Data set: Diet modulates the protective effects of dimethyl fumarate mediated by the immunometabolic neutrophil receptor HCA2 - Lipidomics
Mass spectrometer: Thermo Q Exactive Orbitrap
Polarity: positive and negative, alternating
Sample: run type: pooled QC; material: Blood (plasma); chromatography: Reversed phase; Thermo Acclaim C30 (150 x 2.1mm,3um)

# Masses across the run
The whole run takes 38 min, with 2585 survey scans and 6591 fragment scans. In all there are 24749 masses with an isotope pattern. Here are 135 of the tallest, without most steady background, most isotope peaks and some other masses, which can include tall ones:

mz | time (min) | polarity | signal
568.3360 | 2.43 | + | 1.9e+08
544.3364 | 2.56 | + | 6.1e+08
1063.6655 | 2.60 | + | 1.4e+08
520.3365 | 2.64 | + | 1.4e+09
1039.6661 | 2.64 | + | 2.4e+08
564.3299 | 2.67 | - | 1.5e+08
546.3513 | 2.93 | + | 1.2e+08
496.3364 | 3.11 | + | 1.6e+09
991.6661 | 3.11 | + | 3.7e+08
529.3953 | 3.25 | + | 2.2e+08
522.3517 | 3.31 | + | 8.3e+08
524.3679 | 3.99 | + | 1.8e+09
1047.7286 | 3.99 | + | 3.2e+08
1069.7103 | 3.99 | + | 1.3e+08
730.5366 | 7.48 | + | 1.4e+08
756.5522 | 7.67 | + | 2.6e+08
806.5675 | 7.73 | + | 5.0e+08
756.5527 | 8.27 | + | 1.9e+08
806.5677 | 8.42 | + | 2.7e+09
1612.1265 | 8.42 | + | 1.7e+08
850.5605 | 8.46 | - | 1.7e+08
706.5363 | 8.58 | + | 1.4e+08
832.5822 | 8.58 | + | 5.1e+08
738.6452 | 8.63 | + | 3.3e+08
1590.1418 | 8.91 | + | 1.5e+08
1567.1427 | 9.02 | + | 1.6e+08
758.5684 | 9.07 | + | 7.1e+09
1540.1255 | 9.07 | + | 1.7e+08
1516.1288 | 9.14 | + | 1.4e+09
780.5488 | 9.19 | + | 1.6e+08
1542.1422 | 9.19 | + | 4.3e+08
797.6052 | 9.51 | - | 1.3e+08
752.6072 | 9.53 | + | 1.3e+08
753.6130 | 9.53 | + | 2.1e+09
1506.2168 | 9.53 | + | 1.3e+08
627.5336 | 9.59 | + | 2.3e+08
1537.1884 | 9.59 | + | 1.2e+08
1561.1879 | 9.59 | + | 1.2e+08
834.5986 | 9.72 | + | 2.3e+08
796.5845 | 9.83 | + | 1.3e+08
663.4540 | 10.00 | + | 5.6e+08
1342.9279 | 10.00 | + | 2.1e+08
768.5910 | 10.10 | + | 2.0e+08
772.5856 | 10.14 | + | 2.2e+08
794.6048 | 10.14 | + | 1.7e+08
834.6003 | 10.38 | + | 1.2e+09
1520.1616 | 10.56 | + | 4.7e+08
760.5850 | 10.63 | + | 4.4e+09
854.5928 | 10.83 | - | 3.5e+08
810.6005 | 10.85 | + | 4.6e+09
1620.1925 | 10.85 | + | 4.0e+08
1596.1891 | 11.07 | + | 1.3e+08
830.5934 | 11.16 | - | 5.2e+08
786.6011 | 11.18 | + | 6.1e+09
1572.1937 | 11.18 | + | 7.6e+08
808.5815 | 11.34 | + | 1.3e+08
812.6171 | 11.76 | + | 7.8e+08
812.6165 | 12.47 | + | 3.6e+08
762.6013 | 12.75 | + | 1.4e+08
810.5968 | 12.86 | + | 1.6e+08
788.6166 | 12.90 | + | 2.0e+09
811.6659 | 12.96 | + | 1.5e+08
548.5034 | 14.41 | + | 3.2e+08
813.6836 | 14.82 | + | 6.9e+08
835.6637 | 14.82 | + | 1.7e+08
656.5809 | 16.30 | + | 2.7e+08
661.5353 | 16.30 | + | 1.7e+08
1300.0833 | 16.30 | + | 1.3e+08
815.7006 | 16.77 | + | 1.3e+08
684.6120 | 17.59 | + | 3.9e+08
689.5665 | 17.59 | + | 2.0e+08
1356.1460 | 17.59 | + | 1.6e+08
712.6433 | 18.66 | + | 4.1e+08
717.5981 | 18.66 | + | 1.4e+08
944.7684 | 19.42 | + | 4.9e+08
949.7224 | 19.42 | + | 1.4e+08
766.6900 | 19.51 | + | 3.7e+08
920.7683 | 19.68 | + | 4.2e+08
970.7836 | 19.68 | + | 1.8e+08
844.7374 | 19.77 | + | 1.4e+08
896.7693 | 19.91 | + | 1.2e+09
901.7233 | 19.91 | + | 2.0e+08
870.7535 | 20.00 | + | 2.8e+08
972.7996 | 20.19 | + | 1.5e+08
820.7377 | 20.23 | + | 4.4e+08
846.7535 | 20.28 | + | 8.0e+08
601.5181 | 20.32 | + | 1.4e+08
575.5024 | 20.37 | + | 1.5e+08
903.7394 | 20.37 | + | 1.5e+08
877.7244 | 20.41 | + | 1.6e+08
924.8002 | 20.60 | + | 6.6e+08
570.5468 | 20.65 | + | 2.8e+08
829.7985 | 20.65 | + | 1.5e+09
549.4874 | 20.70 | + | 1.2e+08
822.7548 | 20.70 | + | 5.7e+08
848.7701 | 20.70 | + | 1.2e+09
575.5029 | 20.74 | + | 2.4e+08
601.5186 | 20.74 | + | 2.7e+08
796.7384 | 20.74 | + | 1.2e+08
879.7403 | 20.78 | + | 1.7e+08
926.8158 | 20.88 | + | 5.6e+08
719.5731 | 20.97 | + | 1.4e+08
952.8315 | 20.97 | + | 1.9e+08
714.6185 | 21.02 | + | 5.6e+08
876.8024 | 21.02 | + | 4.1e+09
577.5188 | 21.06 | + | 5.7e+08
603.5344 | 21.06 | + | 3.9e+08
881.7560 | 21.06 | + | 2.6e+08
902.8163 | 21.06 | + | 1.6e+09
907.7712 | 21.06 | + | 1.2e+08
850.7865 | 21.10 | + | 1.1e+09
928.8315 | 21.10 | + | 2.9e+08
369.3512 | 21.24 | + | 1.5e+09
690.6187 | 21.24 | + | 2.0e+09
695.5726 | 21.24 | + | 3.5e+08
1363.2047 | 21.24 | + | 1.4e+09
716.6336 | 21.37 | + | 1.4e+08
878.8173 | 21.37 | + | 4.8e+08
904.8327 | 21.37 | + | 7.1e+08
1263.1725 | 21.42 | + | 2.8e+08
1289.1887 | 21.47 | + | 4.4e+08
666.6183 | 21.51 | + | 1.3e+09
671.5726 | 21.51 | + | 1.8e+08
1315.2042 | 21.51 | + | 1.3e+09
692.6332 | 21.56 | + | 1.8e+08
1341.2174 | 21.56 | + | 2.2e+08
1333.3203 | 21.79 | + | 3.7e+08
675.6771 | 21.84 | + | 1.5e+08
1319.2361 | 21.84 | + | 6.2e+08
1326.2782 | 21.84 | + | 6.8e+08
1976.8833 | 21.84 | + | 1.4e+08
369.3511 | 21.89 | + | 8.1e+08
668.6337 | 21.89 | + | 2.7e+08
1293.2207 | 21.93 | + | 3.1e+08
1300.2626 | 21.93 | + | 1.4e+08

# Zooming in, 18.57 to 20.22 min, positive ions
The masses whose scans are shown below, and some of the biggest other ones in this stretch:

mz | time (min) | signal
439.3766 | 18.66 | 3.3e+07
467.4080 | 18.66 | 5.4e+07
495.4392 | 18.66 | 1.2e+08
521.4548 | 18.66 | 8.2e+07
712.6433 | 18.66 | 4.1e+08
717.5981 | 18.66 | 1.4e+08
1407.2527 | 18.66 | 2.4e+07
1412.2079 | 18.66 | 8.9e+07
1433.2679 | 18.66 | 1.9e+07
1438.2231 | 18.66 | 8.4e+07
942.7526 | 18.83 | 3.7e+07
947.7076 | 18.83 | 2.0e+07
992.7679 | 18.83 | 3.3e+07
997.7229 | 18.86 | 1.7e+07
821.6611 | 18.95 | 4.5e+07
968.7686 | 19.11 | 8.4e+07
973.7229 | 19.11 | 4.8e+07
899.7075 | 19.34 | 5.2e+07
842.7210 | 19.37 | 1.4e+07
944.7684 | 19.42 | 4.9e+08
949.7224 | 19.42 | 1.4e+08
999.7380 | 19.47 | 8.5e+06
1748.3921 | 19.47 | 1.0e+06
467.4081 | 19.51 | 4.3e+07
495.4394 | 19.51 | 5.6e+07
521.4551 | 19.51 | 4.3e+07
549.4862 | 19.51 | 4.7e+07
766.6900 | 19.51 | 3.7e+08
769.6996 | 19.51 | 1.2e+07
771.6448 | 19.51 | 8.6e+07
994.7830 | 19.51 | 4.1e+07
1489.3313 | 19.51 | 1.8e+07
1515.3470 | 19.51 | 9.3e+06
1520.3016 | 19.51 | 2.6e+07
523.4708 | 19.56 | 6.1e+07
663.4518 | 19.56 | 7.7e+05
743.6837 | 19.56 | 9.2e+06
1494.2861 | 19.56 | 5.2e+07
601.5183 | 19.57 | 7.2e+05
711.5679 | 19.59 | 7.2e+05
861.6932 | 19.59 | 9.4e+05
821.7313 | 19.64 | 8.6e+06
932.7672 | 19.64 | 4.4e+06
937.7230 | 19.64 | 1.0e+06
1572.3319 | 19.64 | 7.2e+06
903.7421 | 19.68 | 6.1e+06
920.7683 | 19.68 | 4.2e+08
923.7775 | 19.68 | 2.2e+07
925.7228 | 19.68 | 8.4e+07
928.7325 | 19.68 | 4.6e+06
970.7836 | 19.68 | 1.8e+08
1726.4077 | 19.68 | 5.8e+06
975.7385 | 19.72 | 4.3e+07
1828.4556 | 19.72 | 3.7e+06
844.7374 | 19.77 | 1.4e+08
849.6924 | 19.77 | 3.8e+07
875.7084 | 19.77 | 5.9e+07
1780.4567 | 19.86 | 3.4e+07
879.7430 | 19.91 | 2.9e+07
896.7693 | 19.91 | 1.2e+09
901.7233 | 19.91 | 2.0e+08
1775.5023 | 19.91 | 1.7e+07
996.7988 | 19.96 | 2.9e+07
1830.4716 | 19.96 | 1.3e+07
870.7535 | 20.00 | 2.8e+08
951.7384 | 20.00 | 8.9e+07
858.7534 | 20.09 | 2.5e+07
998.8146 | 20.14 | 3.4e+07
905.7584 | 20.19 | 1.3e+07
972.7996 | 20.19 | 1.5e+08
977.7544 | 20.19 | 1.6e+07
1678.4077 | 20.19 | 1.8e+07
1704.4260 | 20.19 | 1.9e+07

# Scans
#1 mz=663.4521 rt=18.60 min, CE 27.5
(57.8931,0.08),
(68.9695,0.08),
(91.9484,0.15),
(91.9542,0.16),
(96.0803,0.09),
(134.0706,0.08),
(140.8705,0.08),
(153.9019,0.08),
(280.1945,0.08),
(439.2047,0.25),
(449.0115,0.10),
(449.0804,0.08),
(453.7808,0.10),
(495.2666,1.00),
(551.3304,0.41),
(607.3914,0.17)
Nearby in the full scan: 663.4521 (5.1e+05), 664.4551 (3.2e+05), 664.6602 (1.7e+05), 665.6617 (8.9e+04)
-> [M+H]+ of C42H63O4P; best candidate, uncertain: Tris(2,4-di-tert-butylphenyl)phosphate, CC(C)(C)c1ccc(OP(=O)(Oc2ccc(C(C)(C)C)cc2C(C)(C)C)Oc2ccc(C(C)(C)C)cc2C(C)(C)C)c(C(C)(C)C)c1. This scan alone may not settle the call. Estimated probability 0.64.
Peak assignments:
439.2047 C26H32O4P+
495.2666 C30H40O4P+ (loss of C12H24)
551.3304 C34H48O4P+ (loss of C8H16)
607.3914 C38H56O4P+ (loss of C4H8)
Possible structures for C42H63O4P [M+H]+ (probability):
Tris(2,4-di-tert-butylphenyl)phosphate, CC(C)(C)c1ccc(OP(=O)(Oc2ccc(C(C)(C)C)cc2C(C)(C)C)Oc2ccc(C(C)(C)C)cc2C(C)(C)C)c(C(C)(C)C)c1, p=0.64
tris(3,5-ditert-butylphenyl) phosphate, CC(C)(C)c1cc(OP(=O)(Oc2cc(C(C)(C)C)cc(C(C)(C)C)c2)Oc2cc(C(C)(C)C)cc(C(C)(C)C)c2)cc(C(C)(C)C)c1, p=0.06
none of these, p=0.30

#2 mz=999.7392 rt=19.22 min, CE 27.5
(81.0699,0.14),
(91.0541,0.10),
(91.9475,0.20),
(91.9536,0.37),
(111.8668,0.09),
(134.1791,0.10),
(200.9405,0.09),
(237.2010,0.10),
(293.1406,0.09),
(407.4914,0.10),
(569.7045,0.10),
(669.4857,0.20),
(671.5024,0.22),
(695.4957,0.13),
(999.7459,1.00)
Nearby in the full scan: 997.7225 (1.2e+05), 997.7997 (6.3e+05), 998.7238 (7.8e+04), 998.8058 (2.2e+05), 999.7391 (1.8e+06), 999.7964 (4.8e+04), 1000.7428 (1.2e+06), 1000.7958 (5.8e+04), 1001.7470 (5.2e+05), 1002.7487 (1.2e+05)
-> Ion formula C65H100NaO6+; adduct and structure open. This ion alone may not settle the call.

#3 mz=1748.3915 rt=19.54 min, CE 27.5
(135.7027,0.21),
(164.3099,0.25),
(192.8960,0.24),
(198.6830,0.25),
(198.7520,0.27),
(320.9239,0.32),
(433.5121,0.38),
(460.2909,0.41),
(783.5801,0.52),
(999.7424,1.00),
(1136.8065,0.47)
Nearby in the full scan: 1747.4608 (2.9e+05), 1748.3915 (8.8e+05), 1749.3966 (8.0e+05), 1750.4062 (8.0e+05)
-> Tentative composition C112H188NaO12+. This ion alone may not settle the call. Much of the strong signal is not assigned to this ion.

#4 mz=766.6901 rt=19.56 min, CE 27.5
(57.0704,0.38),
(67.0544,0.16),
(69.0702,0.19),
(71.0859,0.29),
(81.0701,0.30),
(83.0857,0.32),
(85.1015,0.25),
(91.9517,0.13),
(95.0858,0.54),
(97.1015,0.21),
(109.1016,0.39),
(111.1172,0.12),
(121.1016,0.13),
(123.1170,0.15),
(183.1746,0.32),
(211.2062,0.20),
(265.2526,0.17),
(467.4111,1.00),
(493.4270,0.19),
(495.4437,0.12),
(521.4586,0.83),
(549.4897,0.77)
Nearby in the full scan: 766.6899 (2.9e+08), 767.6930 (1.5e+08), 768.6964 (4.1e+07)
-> [M+NH4]+ of TG 44:1, C47H88O6 (rule-based lipid annotation).
Peak assignments:
57.0704 C4H9+
67.0544 C5H7+
69.0702 C5H9+
71.0859 C5H11+
81.0701 C6H9+
83.0857 C6H11+
85.1015 C6H13+
95.0858 C7H11+
97.1015 C7H13+
109.1016 C8H13+
111.1172 C8H15+
121.1016 C9H13+
123.1170 C9H15+
183.1746 C12H23O+
211.2062 C14H27O+
265.2526 C18H33O+
467.4111 C29H55O4+
493.4270 C31H57O4+
495.4437 C31H59O4+
521.4586 C33H61O4+
549.4897 C35H65O4+

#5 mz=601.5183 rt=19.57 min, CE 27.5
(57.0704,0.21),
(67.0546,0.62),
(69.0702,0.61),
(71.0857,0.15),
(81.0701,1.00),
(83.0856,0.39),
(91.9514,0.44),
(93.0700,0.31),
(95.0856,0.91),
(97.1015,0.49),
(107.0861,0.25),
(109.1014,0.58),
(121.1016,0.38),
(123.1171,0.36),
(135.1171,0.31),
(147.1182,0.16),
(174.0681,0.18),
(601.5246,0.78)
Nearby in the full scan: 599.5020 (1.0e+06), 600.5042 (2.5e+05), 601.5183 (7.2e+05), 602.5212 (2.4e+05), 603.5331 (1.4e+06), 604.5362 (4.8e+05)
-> Likely formula C39H70O5 ([M+H-H2O]+, ion C39H69O4+). Estimated probability 0.88.
Peak assignments:
57.0704 C4H9+
67.0546 C5H7+
69.0702 C5H9+
71.0857 C5H11+
81.0701 C6H9+
83.0856 C6H11+
93.0700 C7H9+
95.0856 C7H11+
97.1015 C7H13+
107.0861 C8H11+
109.1014 C8H13+
121.1016 C9H13+
123.1171 C9H15+
135.1171 C10H15+
147.1182 C11H15+
601.5246 C39H69O4+ (precursor)

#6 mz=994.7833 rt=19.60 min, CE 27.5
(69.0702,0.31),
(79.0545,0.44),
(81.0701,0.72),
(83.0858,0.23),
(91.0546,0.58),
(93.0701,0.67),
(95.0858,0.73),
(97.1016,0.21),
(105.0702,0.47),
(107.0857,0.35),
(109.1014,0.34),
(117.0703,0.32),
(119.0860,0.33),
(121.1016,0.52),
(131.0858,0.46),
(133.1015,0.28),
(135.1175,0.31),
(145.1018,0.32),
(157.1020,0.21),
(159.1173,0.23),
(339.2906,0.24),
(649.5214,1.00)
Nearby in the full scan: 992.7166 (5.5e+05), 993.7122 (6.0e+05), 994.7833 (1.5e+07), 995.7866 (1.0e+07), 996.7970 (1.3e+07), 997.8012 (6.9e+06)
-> Ion formula C65H104NO6+; adduct and structure open. Estimated probability 1.00.
Peak assignments:
69.0702 C5H9+
79.0545 C6H7+
81.0701 C6H9+
83.0858 C6H11+
91.0546 C7H7+
93.0701 C7H9+
95.0858 C7H11+
97.1016 C7H13+
105.0702 C8H9+
107.0857 C8H11+
109.1014 C8H13+
117.0703 C9H9+
119.0860 C9H11+
121.1016 C9H13+
131.0858 C10H11+
133.1015 C10H13+
135.1175 C10H15+
145.1018 C11H13+
157.1020 C12H13+
159.1173 C12H15+
339.2906 C21H39O3+
649.5214 C43H69O4+

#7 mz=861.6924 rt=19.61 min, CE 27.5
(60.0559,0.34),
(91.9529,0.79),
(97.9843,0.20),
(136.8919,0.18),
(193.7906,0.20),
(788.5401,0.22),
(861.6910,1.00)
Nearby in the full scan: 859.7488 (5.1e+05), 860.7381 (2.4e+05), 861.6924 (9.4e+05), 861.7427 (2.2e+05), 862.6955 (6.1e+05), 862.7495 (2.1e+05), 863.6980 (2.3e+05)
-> Ion formula C54H94NaO6+; adduct and structure open. This scan alone may not settle the call. Much of the strong signal is not assigned to this ion.

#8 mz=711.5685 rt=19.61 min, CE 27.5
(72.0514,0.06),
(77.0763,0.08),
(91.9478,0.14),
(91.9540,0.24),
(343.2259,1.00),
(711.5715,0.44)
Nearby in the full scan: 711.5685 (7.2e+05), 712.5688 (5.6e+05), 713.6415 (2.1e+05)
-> Probably CE 20:4;O, C47H76O3, as [M+Na]+. Estimated probability 0.79.

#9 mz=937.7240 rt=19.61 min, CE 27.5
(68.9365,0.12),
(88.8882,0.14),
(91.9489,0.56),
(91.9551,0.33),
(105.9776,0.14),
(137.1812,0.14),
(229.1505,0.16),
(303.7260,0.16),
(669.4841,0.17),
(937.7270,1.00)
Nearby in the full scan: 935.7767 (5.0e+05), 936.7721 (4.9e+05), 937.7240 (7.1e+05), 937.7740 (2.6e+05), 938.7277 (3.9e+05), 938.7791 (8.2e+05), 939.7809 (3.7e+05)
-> Tentative composition C60H98NaO6+. This ion alone may not settle the call. Much of the strong signal is not assigned to this ion.

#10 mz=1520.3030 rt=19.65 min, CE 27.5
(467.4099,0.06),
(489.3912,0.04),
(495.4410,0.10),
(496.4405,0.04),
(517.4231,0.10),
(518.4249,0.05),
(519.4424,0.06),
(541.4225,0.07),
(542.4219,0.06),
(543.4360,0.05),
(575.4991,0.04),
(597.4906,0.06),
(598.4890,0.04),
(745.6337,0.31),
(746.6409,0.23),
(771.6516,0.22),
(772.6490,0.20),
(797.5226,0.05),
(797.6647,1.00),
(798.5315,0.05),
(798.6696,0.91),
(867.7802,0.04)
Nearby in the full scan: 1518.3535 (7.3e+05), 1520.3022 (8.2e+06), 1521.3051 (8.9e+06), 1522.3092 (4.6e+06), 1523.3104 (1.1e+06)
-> Elutes with scan 4, and the two masses fit one molecule, C47H88O6, as [M+NH4]+ there and [2M+Na]+ here. The ion is then C94H176NaO12+.

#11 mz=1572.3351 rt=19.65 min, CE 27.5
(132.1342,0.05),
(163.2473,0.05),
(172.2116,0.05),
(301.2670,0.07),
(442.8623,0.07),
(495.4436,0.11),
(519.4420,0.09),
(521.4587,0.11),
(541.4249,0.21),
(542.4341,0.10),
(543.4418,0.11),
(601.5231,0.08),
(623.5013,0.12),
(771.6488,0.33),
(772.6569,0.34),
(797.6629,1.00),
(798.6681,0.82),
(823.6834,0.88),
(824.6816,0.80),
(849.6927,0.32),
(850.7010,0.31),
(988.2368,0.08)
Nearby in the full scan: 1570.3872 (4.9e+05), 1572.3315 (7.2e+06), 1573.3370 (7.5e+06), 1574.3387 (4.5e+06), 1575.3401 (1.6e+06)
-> Tentative composition C98H180NaO12+. This ion alone may not settle the call. Much of the strong signal is not assigned to this ion.

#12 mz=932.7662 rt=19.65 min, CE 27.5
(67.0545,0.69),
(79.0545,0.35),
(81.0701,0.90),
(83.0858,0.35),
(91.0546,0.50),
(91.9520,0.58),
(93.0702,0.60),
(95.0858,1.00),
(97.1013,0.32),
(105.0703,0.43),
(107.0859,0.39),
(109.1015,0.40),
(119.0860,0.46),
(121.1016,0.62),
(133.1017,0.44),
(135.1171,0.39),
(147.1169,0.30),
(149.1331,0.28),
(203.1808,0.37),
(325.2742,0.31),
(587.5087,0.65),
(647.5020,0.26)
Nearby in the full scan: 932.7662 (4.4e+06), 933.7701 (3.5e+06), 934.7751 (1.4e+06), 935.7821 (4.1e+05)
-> Ion formula C60H102NO6+; adduct and structure open. Estimated probability 0.99.
Peak assignments:
67.0545 C5H7+
79.0545 C6H7+
81.0701 C6H9+
83.0858 C6H11+
91.0546 C7H7+
93.0702 C7H9+
95.0858 C7H11+
97.1013 C7H13+
105.0703 C8H9+
107.0859 C8H11+
109.1015 C8H13+
119.0860 C9H11+
121.1016 C9H13+
133.1017 C10H13+
135.1171 C10H15+
147.1169 C11H15+
149.1331 C11H17+
203.1808 C15H23+
325.2742 C20H37O3+
647.5020 C43H67O4+

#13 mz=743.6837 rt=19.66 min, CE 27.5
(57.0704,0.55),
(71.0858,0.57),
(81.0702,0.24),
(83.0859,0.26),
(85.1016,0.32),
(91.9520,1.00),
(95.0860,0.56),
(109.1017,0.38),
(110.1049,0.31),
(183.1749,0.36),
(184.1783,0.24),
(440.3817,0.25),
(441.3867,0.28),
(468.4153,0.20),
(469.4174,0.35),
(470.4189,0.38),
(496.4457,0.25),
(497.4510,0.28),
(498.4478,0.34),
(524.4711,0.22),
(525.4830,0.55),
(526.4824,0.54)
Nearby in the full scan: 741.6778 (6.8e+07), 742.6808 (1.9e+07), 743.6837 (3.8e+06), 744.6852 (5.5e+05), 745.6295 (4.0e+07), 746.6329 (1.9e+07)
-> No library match. No formula scored well. By mass alone: 109.1017 C8H13+, 95.0860 C7H11+, 85.1016 C6H13+, 83.0859 C6H11+, 81.0702 C6H9+, 71.0858 C5H11+, 57.0704 C4H9+.

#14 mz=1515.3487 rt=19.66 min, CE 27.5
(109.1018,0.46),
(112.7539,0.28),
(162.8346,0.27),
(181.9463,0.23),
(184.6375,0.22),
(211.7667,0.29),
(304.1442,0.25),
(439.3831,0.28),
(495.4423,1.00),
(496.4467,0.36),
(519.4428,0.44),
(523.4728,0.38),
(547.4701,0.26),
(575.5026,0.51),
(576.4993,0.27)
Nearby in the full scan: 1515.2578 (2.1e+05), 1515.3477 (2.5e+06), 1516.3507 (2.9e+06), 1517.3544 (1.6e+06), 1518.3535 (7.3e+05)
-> Ion formula C94H180NO12+; adduct and structure open. This ion alone may not settle the call.

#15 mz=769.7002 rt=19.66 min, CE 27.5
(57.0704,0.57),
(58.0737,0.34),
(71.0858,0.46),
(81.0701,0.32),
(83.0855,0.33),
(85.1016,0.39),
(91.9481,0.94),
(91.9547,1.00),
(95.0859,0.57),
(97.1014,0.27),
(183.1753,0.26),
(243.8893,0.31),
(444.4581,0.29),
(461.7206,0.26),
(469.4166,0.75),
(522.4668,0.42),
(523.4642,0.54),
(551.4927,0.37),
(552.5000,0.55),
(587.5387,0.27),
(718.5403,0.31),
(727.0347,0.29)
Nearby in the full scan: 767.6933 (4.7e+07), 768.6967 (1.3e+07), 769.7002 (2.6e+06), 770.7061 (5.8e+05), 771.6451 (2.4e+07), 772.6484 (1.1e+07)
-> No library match. No formula scored well. By mass alone: 97.1014 C7H13+, 95.0859 C7H11+, 85.1016 C6H13+, 83.0855 C6H11+, 81.0701 C6H9+, 71.0858 C5H11+, 57.0704 C4H9+.

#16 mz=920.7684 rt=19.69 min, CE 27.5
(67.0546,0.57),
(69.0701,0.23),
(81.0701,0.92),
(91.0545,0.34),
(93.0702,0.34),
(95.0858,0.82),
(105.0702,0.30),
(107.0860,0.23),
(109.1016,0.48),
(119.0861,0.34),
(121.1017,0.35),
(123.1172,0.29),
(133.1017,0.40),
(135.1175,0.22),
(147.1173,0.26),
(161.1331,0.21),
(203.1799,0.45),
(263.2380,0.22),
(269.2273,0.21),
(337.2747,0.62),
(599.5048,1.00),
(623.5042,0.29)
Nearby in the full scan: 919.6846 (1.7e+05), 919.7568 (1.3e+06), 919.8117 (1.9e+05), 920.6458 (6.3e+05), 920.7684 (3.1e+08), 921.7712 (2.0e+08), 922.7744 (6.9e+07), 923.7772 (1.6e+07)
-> Lipid: TG 56:8 (C59H98O6, [M+NH4]+). Only the total of carbons and double bonds is known.
Peak assignments:
67.0546 C5H7+
69.0701 C5H9+
81.0701 C6H9+
91.0545 C7H7+
93.0702 C7H9+
95.0858 C7H11+
105.0702 C8H9+
107.0860 C8H11+
109.1016 C8H13+
119.0861 C9H11+
121.1017 C9H13+
123.1172 C9H15+
133.1017 C10H13+
135.1175 C10H15+
147.1173 C11H15+
161.1331 C12H17+
203.1799 C15H23+
263.2380 C18H31O+
269.2273 C20H29+
337.2747 C21H37O3+
599.5048 C39H67O4+
623.5042 C41H67O4+

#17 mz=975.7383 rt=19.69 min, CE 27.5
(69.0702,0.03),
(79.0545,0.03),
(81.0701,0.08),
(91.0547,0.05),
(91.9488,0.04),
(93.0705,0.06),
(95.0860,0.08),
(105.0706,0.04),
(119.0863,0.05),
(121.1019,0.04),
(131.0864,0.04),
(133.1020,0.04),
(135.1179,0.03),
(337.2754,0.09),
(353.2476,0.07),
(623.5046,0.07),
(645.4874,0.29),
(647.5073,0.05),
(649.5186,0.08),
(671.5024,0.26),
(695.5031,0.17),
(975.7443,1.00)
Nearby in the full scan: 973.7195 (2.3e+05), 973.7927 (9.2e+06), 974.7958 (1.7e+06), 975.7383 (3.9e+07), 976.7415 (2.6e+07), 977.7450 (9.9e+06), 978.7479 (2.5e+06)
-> Tentative composition C63H100NaO6+.
Peak assignments:
69.0702 C5H9+
79.0545 C6H7+
81.0701 C6H9+
91.0547 C7H7+
93.0705 C7H9+
95.0860 C7H11+
105.0706 C8H9+
119.0863 C9H11+
121.1019 C9H13+
131.0864 C10H11+
133.1020 C10H13+
135.1179 C10H15+
337.2754 C21H37O3+
975.7443 C63H100NaO6+ (precursor)

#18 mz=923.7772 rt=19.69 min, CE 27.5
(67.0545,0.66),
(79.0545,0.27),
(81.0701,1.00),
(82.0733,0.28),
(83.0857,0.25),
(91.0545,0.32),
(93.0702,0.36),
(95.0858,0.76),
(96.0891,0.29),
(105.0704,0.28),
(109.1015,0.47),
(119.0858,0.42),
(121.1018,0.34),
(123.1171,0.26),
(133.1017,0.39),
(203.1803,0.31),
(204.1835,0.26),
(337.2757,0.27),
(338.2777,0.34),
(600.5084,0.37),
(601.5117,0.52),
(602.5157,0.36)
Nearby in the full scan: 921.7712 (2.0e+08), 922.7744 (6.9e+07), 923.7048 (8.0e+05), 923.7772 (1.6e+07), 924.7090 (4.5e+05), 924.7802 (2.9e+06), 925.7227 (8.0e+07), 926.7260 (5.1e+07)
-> Ion formula C58H103N2O6+; adduct and structure open. This ion alone may not settle the call. Estimated probability 0.97.
Peak assignments:
67.0545 C5H7+
79.0545 C6H7+
81.0701 C6H9+
83.0857 C6H11+
91.0545 C7H7+
93.0702 C7H9+
95.0858 C7H11+
105.0704 C8H9+
109.1015 C8H13+
119.0858 C9H11+
121.1018 C9H13+
123.1171 C9H15+
133.1017 C10H13+
203.1803 C15H23+
337.2757 C21H37O3+
602.5157 C38H68NO4+

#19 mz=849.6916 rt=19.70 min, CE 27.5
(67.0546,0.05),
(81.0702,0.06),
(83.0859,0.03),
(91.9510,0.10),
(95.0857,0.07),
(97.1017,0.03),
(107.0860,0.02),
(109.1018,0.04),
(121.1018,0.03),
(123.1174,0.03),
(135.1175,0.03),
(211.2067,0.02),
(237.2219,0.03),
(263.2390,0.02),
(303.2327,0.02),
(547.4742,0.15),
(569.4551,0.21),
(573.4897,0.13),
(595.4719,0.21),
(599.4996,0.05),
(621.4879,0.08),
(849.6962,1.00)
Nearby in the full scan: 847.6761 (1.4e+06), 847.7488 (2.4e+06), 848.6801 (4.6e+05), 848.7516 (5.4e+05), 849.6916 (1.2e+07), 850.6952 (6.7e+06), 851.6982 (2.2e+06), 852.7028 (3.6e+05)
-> Tentative composition C53H94NaO6+.
Peak assignments:
67.0546 C5H7+
81.0702 C6H9+
83.0859 C6H11+
95.0857 C7H11+
97.1017 C7H13+
107.0860 C8H11+
109.1018 C8H13+
121.1018 C9H13+
123.1174 C9H15+
135.1175 C10H15+
211.2067 C14H27O+
237.2219 C16H29O+
263.2390 C18H31O+
599.4996 C37H68NaO4+
621.4879 C39H66NaO4+
849.6962 C53H94NaO6+ (precursor)

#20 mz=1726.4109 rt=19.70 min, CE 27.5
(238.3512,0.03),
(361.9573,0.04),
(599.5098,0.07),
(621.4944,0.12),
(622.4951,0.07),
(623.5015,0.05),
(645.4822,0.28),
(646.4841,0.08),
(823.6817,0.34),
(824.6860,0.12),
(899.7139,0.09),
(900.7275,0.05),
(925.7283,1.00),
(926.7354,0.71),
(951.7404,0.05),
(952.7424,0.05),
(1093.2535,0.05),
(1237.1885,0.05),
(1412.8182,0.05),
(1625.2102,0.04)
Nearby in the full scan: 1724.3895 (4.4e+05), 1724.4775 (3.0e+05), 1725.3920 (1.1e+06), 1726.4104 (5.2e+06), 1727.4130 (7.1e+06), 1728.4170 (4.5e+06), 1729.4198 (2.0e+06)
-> Tentative composition C112H189O12+. This ion alone may not settle the call. Much of the strong signal is not assigned to this ion.

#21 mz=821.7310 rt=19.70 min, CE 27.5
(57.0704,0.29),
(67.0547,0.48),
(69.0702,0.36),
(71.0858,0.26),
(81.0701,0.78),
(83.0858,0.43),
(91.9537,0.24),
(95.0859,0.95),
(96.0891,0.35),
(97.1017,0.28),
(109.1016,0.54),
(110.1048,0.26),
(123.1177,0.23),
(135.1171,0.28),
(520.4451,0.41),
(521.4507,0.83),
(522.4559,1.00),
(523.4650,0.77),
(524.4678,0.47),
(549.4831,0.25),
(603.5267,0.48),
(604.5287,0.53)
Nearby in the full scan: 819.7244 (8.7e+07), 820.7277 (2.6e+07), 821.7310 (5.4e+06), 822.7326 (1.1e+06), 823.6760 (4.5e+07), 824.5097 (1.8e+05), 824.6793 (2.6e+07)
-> Tentative composition C50H97N2O6+. This ion alone may not settle the call. Estimated probability 0.84.
Peak assignments:
57.0704 C4H9+
67.0547 C5H7+
69.0702 C5H9+
71.0858 C5H11+
81.0701 C6H9+
83.0858 C6H11+
95.0859 C7H11+
97.1017 C7H13+
109.1016 C8H13+
123.1177 C9H15+
135.1171 C10H15+
521.4507 C28H61N2O6+
522.4559 C32H60NO4+
524.4678 C32H62NO4+
549.4831 C30H65N2O6+
604.5287 C38H70NO4+

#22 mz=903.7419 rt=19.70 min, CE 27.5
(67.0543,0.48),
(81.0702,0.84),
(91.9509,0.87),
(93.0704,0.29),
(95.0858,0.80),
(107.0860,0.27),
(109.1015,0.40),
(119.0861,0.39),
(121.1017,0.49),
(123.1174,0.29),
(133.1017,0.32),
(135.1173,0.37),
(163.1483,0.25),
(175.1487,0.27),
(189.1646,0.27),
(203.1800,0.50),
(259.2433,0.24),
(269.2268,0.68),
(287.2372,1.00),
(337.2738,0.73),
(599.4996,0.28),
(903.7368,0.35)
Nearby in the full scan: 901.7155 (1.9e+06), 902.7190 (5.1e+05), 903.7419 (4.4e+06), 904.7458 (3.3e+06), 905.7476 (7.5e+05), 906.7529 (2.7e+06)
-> Elutes with scan 16, and together they fit one molecule, C59H98O6, as [M+NH4]+ there and [M+H]+ here. That would make the ion C59H99O6+.
Peak assignments:
67.0543 C5H7+
81.0702 C6H9+
93.0704 C7H9+
95.0858 C7H11+
107.0860 C8H11+
109.1015 C8H13+
119.0861 C9H11+
121.1017 C9H13+
123.1174 C9H15+
133.1017 C10H13+
135.1173 C10H15+
163.1483 C12H19+
175.1487 C13H19+
189.1646 C14H21+
203.1800 C15H23+
259.2433 C19H31+
269.2268 C20H29+
287.2372 C20H31O+
337.2738 C21H37O3+
903.7368 C59H99O6+ (precursor)

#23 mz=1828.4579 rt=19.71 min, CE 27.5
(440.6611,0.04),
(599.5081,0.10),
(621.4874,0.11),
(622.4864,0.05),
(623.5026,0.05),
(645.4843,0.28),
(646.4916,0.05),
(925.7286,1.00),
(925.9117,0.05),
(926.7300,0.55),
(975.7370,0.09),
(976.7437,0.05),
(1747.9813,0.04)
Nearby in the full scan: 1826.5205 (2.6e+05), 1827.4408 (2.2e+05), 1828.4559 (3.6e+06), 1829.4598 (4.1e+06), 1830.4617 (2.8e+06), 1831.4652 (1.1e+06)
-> Appears at about the same time as scan 16, and together they fit one molecule, C59H98O6, as [M+NH4]+ there and [2M+Na]+ here. The ion is then C118H196NaO12+.

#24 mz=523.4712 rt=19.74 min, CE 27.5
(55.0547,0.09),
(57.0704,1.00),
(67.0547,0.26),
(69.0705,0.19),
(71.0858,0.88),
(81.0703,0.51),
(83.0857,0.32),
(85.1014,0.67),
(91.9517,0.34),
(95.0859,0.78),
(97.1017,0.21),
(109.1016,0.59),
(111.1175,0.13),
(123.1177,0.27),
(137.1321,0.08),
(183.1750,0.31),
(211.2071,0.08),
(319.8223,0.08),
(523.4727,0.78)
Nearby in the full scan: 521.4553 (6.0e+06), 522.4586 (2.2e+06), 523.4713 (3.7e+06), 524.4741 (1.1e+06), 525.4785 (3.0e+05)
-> Ion formula C33H63O4+; adduct and structure open. Estimated probability 1.00.
Peak assignments:
55.0547 C4H7+
57.0704 C4H9+
67.0547 C5H7+
69.0705 C5H9+
71.0858 C5H11+
81.0703 C6H9+
83.0857 C6H11+
85.1014 C6H13+
95.0859 C7H11+
97.1017 C7H13+
109.1016 C8H13+
111.1175 C8H15+
123.1177 C9H15+
137.1321 C10H17+
183.1750 C12H23O+
211.2071 C14H27O+
523.4727 C33H63O4+ (precursor)

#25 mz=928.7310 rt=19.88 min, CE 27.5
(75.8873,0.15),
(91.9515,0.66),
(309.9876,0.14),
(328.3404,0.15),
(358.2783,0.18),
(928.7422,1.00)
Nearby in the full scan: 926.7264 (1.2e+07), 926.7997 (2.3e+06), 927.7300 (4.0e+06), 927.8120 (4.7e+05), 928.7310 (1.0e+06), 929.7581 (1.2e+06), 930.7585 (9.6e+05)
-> Tentative composition C58H99NNaO6+. This ion alone may not settle the call. Much of the strong signal is not assigned to this ion.

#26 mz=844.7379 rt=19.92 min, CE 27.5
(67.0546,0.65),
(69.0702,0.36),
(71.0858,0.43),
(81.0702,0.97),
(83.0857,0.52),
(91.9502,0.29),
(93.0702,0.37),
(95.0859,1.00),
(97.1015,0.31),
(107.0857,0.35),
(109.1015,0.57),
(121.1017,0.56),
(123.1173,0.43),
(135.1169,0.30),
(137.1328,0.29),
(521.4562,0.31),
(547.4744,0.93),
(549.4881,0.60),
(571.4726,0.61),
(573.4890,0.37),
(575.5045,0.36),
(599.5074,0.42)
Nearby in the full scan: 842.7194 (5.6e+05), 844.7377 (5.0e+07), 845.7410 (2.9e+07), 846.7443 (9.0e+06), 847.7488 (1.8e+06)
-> triacylglycerol; TG 50:4; C53H94O6; [M+NH4]+.
Peak assignments:
67.0546 C5H7+
69.0702 C5H9+
71.0858 C5H11+
81.0702 C6H9+
83.0857 C6H11+
93.0702 C7H9+
95.0859 C7H11+
97.1015 C7H13+
107.0857 C8H11+
109.1015 C8H13+
121.1017 C9H13+
123.1173 C9H15+
135.1169 C10H15+
137.1328 C10H17+
521.4562 C33H61O4+
547.4744 C35H63O4+
549.4881 C35H65O4+
571.4726 C37H63O4+
573.4890 C37H65O4+
575.5045 C37H67O4+
599.5074 C39H67O4+

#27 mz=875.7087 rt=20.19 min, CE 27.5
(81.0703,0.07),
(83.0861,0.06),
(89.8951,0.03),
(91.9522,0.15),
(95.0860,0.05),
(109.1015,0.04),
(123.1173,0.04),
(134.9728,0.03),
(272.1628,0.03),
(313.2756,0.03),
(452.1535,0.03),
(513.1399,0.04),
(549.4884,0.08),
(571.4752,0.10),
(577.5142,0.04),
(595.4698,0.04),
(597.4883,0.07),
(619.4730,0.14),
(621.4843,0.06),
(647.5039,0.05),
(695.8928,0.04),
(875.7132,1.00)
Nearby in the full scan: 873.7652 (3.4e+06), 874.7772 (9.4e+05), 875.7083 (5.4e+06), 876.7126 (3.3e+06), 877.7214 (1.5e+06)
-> Ion formula C55H96NaO6+; adduct and structure open. Estimated probability 0.99.
Peak assignments:
81.0703 C6H9+
83.0861 C6H11+
95.0860 C7H11+
109.1015 C8H13+
123.1173 C9H15+
313.2756 C19H37O3+
577.5142 C35H70NaO4+
619.4730 C39H64NaO4+
621.4843 C39H66NaO4+
647.5039 C41H68NaO4+
875.7132 C55H96NaO6+ (precursor)

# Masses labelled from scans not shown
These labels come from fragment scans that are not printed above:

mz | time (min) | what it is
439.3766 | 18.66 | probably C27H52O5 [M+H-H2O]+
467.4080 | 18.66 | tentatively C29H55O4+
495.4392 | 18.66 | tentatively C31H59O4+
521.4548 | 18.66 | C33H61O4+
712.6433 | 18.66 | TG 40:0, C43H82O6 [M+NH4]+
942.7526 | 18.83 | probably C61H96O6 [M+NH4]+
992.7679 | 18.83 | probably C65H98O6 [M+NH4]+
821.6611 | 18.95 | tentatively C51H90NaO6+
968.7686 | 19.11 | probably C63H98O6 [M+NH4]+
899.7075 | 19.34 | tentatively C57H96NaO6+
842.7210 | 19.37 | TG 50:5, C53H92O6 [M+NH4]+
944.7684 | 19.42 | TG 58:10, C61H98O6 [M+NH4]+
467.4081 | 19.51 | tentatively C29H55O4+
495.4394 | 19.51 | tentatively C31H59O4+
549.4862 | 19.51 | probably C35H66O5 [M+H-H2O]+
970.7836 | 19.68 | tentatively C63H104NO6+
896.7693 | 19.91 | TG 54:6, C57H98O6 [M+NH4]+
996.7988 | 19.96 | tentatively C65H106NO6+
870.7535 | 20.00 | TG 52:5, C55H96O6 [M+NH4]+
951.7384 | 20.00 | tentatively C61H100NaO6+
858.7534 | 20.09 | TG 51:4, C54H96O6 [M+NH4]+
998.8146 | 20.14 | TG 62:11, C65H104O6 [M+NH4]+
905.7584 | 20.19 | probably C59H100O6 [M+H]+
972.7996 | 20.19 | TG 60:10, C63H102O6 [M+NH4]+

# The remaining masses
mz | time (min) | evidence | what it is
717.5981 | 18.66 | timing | probably [M+Na]+ of the molecule that gives 712.6433 (TG 40:0)
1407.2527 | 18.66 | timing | probably [2M+NH4]+ of the molecule that gives 712.6433 (TG 40:0)
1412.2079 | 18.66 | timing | probably [2M+Na]+ of the molecule that gives 712.6433 (TG 40:0)
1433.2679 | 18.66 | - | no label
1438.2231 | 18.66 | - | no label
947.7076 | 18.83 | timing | probably [M+Na]+ of the molecule that gives 942.7526 (C61H96O6)
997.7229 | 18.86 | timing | probably [M+Na]+ of the molecule that gives 992.7679 (C65H98O6)
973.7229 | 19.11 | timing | probably [M+Na]+ of the molecule that gives 968.7686 (C63H98O6)
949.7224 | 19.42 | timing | probably [M+Na]+ of the molecule that gives 944.7684 (TG 58:10)
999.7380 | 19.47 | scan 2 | probably C65H100NaO6+
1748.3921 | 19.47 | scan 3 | tentatively C112H188NaO12+ (the spectrum may be mixed)
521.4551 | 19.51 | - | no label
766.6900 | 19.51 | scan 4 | TG 44:1, C47H88O6 [M+NH4]+
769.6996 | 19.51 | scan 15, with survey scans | probably an isotope peak of 766.6900
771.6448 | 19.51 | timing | probably [M+Na]+ of the molecule that gives 766.6900 (TG 44:1)
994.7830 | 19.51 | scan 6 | C65H104NO6+
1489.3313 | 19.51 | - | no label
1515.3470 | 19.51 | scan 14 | probably C94H180NO12+
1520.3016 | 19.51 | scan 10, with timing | probably [2M+Na]+ of the molecule that gives 766.6900 (TG 44:1)
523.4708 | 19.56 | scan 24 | C33H63O4+
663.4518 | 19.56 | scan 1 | tentatively Tris(2,4-di-tert-butylphenyl)phosphate, C42H63O4P [M+H]+, usually a lab contaminant
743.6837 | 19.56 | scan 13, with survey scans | probably an isotope peak of 740.6747
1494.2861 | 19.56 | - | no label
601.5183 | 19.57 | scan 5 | probably C39H70O5 [M+H-H2O]+
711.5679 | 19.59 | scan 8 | likely CE 20:4;O, C47H76O3 [M+Na]+
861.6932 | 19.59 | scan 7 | probably C54H94NaO6+ (the spectrum may be mixed)
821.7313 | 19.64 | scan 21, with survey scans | probably an isotope peak of 818.7211, and not the ion that its scan alone suggests
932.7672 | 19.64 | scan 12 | C60H102NO6+
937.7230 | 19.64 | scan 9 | tentatively C60H98NaO6+ (the spectrum may be mixed)
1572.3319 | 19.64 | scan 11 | tentatively C98H180NaO12+ (the spectrum may be mixed)
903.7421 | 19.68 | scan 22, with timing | probably [M+H]+ of the molecule that gives 920.7683 (TG 56:8)
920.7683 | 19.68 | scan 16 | TG 56:8, C59H98O6 [M+NH4]+
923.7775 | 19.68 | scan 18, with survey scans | probably an isotope peak of 920.7683, and not the ion that its scan alone suggests
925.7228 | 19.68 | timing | probably [M+Na]+ of the molecule that gives 920.7683 (TG 56:8)
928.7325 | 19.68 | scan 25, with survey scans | probably an isotope peak of 925.7228, and not the ion that its scan alone suggests
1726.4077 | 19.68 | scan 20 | tentatively C112H189O12+ (the spectrum may be mixed)
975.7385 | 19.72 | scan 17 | tentatively C63H100NaO6+
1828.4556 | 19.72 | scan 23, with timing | probably [2M+Na]+ of the molecule that gives 920.7683 (TG 56:8)
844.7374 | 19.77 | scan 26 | TG 50:4, C53H94O6 [M+NH4]+
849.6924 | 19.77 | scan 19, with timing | probably [M+Na]+ of the molecule that gives 844.7374 (TG 50:4)
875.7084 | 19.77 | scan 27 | C55H96NaO6+
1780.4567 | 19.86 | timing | probably [2M+Na]+ of the molecule that gives 896.7693 (TG 54:6)
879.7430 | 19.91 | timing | probably [M+H]+ of the molecule that gives 896.7693 (TG 54:6)
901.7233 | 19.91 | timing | probably [M+Na]+ of the molecule that gives 896.7693 (TG 54:6)
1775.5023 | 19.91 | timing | probably [2M+NH4]+ of the molecule that gives 896.7693 (TG 54:6)
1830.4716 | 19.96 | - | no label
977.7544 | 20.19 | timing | probably [M+Na]+ of the molecule that gives 972.7996 (TG 60:10)
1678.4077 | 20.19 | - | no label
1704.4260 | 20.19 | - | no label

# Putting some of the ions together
- At 18.66 min, 4 masses probably come from one molecule, TG 40:0 (C43H82O6): 712.6433 [M+NH4]+, 717.5981 [M+Na]+, 1412.2079 [2M+Na]+ and 1407.2527 [2M+NH4]+.
- At 18.83 min, 2 masses probably come from one molecule, C61H96O6: 942.7526 [M+NH4]+ and 947.7076 [M+Na]+.
- At 18.83 min, 2 masses probably come from one molecule, C65H98O6: 992.7679 [M+NH4]+ and 997.7229 [M+Na]+.
- At 19.11 min, 2 masses probably come from one molecule, C63H98O6: 968.7686 [M+NH4]+ and 973.7229 [M+Na]+.
- At 19.42 min, 2 masses probably come from one molecule, TG 58:10 (C61H98O6): 944.7684 [M+NH4]+ and 949.7224 [M+Na]+.
- At 19.51 min, 3 masses probably come from one molecule, TG 44:1 (C47H88O6): 766.6900 [M+NH4]+, 771.6448 [M+Na]+ and 1520.3016 [2M+Na]+.
- At 19.68 min, 4 masses probably come from one molecule, TG 56:8 (C59H98O6): 920.7683 [M+NH4]+, 903.7421 [M+H]+, 925.7228 [M+Na]+ and 1828.4556 [2M+Na]+.
- At 19.77 min, 2 masses probably come from one molecule, TG 50:4 (C53H94O6): 844.7374 [M+NH4]+ and 849.6924 [M+Na]+.
- At 19.91 min, 5 masses probably come from one molecule, TG 54:6 (C57H98O6): 896.7693 [M+NH4]+, 879.7430 [M+H]+, 901.7233 [M+Na]+, 1780.4567 [2M+Na]+ and 1775.5023 [2M+NH4]+.
- At 20.19 min, 2 masses probably come from one molecule, TG 60:10 (C63H102O6): 972.7996 [M+NH4]+ and 977.7544 [M+Na]+.